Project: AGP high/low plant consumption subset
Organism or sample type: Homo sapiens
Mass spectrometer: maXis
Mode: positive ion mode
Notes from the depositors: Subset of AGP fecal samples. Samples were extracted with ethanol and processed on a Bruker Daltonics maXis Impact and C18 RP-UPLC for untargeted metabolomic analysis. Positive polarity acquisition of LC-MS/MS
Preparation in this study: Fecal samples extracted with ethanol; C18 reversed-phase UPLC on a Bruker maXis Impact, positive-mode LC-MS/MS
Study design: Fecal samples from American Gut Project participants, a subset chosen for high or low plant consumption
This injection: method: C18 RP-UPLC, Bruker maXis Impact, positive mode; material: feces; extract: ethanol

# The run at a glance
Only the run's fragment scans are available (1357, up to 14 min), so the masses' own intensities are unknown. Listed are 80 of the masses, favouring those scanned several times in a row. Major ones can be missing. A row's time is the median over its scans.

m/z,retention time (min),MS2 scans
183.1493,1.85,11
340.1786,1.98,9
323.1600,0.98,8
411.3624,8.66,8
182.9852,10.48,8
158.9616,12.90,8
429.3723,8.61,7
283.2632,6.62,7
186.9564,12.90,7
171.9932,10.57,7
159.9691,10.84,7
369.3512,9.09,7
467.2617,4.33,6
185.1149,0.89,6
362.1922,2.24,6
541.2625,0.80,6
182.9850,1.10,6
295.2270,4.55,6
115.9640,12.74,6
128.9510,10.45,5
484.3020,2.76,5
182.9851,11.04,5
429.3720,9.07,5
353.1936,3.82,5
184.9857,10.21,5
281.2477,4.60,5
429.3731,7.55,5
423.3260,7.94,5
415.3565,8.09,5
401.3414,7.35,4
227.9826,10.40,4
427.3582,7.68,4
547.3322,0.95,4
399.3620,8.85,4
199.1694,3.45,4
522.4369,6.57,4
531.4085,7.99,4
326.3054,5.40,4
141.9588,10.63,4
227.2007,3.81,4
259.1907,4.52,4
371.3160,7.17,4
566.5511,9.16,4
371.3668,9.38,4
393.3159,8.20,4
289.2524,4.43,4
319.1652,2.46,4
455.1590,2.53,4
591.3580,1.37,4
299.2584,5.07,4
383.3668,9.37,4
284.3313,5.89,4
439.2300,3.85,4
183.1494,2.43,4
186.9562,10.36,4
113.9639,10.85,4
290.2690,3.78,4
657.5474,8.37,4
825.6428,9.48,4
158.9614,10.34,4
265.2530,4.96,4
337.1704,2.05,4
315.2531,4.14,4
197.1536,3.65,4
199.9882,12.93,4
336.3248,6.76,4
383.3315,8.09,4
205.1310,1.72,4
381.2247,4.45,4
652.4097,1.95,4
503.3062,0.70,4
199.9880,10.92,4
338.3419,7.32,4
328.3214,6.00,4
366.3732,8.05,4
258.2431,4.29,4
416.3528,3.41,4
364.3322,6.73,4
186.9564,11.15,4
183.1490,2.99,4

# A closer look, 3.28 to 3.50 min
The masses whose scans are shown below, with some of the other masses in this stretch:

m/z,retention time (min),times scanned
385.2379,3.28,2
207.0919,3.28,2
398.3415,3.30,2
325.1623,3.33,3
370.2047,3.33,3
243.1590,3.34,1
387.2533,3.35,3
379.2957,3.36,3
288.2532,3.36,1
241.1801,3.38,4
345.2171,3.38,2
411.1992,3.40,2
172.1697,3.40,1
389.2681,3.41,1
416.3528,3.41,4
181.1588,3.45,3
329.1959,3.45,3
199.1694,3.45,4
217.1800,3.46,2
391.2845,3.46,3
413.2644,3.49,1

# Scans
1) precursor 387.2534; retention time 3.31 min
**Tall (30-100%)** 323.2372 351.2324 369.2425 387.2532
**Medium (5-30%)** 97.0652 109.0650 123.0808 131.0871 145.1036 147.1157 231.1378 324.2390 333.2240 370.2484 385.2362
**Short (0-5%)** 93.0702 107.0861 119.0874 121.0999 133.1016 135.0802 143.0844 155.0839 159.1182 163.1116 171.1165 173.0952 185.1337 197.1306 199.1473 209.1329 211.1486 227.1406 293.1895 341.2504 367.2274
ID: Losses from the precursor: H2O to 369.2425, 2 H2O to 351.2324, CH2O2 + H2O to 323.2372. Fragments: 369.2425 C24H33O3+, 351.2324 C24H31O2+, 323.2372 C23H31O+, 123.0808 C8H11O+, 109.0650 C7H9O+, 97.0652 C6H9O+. Tentatively 3,12-Dioxochol-4-en-24-oic Acid, CC(CCC(=O)O)C1CCC2C3CCC4=CC(=O)CCC4(C)C3CC(=O)C12C or a related isomer (C24H34O4, [M+H]+). Class: Steroids and steroid derivatives.
Candidates for C24H34O4 [M+H]+, with the chance of each: 0.40 3,12-Dioxochol-4-en-24-oic Acid, CC(CCC(=O)O)C1CCC2C3CCC4=CC(=O)CCC4(C)C3CC(=O)C12C; 0.03 CC12CCC(=O)C=C1CCC1C2CCC2(C)C1C1CCC1C2(O)CCC(=O)O; 0.57 none of these

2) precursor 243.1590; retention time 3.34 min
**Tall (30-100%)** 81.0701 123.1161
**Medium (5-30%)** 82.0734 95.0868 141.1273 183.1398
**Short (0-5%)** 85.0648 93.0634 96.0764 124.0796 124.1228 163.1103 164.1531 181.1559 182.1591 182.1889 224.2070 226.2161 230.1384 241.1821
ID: C13H23O4+; most likely C13H22O4 as [M+H]+. No structure assigned. A better scan would help confirm this.

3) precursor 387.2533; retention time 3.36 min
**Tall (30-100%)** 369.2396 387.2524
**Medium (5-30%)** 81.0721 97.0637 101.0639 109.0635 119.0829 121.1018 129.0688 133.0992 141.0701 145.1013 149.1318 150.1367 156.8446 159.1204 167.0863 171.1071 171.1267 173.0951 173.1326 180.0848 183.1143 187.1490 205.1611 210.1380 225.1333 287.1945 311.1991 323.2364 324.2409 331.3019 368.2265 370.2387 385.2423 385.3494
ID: Losses from the precursor: CH2O2 + H2O to 323.2364. Assigned ions: 323.2364 C23H31O+, 173.1326 C13H17+, 149.1318 C11H17+, 121.1018 C9H13+. Ion formula probably C24H35O4+.

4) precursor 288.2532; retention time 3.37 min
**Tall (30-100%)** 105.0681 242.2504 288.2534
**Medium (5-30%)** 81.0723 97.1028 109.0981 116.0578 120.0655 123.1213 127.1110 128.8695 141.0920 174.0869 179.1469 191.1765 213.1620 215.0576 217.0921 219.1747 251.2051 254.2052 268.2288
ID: Assigned ions: 141.0920 C8H13O2+, 120.0655 C4H10NO3+. Ion formula probably C16H34NO3+.

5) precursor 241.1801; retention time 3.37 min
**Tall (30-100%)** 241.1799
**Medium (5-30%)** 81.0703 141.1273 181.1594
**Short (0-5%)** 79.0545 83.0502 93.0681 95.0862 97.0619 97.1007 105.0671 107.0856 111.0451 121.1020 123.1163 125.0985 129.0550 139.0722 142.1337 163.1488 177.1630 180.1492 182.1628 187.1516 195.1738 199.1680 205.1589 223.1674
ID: Fragment formulas: 181.1594 C12H21O+, 141.1273 C9H17O+, 81.0703 C6H9+. The ion is C14H25O3+.

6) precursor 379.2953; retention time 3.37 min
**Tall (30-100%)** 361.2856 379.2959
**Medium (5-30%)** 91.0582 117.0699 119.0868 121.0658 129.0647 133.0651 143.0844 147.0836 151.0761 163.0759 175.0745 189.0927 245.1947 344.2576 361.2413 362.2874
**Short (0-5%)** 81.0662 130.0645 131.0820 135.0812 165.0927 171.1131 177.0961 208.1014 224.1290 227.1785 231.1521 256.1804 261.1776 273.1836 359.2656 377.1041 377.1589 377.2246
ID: Losses from the precursor: H2O to 361.2856, H2O + NH3 to 344.2576. Peaks explained: 361.2856 C22H37N2O2+, 344.2576 C22H34NO2+, 163.0759 C10H11O2+, 151.0761 C9H11O2+. Ion formula probably C22H39N2O3+.

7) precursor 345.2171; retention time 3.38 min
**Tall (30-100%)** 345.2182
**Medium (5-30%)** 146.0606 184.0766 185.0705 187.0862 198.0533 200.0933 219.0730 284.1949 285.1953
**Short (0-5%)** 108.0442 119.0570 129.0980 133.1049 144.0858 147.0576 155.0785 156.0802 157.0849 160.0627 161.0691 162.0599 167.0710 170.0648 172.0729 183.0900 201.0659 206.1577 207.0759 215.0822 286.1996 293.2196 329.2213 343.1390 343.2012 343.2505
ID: Losses from the precursor: C2H4O2 to 285.1953. Low-mass fragments fit 167.0710 C9H11O3+, 156.0802 C11H10N+. Formula candidates: C20H29N2O3+ 0.42.

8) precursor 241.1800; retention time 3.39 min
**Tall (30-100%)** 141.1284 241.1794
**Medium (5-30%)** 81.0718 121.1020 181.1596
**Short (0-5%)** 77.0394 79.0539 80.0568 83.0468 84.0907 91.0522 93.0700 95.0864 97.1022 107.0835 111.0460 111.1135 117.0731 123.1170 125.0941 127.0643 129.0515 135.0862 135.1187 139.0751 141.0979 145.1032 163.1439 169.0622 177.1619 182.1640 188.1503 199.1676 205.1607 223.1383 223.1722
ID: Losses from the precursor: C2H4O2 to 181.1596. Ion formula probably C14H25O3+. The call may need more than this one scan.
Candidates for C14H24O3 [M+H]+, with the chance of each: 0.14 CCCCCCCCC(=O)CC1CCC(=O)O1 (in silico); 0.86 none of these

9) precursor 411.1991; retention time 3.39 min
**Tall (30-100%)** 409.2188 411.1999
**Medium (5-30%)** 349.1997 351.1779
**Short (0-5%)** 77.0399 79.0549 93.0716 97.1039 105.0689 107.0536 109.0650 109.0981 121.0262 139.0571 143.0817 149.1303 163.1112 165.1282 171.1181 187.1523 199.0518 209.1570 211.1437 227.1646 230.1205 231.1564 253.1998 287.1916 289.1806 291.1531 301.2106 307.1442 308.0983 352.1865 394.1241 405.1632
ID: Losses from the precursor: C2H4O2 to 351.1779. Fragments: 351.1779 C17H28NaO6+, 349.1997 C18H30NaO5+. Ion formula probably C19H32NaO8+.

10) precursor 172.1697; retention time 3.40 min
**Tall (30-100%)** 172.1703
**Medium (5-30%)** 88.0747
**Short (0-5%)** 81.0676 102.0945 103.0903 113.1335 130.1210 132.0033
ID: The ion is C10H22NO+.

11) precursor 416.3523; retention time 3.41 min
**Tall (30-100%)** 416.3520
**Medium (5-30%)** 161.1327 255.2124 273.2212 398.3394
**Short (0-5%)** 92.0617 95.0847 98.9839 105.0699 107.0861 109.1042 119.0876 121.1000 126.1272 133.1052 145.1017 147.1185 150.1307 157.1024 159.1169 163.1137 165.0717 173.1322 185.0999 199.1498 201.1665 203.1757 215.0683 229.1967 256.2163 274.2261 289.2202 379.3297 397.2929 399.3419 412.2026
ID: The ion is C27H46NO2+. A better scan would help confirm this.

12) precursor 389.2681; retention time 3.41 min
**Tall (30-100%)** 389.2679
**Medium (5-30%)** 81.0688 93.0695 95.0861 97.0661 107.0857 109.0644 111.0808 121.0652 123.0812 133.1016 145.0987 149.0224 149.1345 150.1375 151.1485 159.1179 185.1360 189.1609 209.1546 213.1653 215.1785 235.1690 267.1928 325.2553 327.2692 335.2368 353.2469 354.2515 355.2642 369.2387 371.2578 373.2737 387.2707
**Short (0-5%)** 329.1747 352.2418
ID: Losses from the precursor: H2O to 371.2578, 2 H2O to 353.2469, 3 H2O to 335.2368. Fragments: 371.2578 C24H35O3+, 353.2469 C24H33O2+, 109.0644 C7H9O+. The ion is C24H37O4+.

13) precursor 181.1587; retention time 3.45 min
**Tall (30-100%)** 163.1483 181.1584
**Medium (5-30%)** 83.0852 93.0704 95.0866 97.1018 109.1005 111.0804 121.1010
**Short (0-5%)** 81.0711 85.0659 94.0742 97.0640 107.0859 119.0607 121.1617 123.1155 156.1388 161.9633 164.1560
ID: Peaks explained: 163.1483 C12H19+, 97.1018 C7H13+, 95.0866 C7H11+, 83.0852 C6H11+. The ion is C12H21O+.

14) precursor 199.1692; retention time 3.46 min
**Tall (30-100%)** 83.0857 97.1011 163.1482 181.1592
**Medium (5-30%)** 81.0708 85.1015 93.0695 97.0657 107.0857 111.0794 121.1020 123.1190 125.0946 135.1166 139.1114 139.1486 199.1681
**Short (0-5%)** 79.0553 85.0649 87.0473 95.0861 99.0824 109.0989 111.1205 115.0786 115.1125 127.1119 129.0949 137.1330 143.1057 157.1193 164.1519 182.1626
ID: Peaks explained: 181.1592 C12H21O+, 163.1482 C12H19+, 97.1011 C7H13+, 83.0857 C6H11+. The ion is C12H23O2+. Class: Lactones.

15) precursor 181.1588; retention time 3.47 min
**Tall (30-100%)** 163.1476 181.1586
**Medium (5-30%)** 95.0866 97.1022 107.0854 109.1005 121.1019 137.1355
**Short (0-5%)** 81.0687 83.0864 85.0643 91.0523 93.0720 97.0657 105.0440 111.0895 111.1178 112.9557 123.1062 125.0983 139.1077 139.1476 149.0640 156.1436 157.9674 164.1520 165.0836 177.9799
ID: Losses from the precursor: H2O to 163.1476. C12H21O+; most likely C12H22O2 as [M+H-H2O]+. No structure assigned. A better scan would help confirm this.

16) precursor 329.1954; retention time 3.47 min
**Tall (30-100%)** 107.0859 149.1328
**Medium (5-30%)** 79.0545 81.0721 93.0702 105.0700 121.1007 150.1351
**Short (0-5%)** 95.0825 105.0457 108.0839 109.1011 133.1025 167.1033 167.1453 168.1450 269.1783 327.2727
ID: Losses from the precursor: C6H12O6 to 149.1328. Peaks explained: 149.1328 C11H17+, 121.1007 C9H13+, 107.0859 C8H11+, 105.0700 C8H9+, 93.0702 C7H9+, 79.0545 C6H7+. C17H29O6+; most likely C17H28O6 as [M+H]+. No structure assigned. Class: Carboxylic acids and derivatives.

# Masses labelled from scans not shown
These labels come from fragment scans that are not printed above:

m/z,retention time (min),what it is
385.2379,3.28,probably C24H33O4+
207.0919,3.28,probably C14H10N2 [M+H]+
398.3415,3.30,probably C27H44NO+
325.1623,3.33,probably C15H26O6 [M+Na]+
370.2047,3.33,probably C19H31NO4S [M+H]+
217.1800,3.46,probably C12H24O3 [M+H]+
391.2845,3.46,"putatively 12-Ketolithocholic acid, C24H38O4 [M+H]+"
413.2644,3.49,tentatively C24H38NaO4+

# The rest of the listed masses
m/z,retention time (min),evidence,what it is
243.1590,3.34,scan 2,probably C13H22O4 [M+H]+
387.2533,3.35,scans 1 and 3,"tentatively 3,12-Dioxochol-4-en-24-oic Acid or an isomer, C24H34O4 [M+H]+"
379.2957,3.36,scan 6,tentatively C22H39N2O3+
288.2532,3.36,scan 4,tentatively C16H34NO3+
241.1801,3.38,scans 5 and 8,C14H25O3+
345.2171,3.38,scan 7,unknown
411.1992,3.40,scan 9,tentatively C19H32NaO8+
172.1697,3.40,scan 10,probably C10H22NO+
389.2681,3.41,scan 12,probably C24H37O4+
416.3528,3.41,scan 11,probably C27H46NO2+
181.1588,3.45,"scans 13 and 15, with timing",probably [M+H-2H2O]+ of the molecule that gives 217.1800 (C12H24O3)
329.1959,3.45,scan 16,probably C17H28O6 [M+H]+
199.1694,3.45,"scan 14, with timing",probably [M+H-H2O]+ of the molecule that gives 217.1800 (C12H24O3)

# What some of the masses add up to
- At 3.46 min, 3 masses probably come from one molecule, C12H24O3: 217.1800 [M+H]+, 199.1694 [M+H-H2O]+ and 181.1588 [M+H-2H2O]+.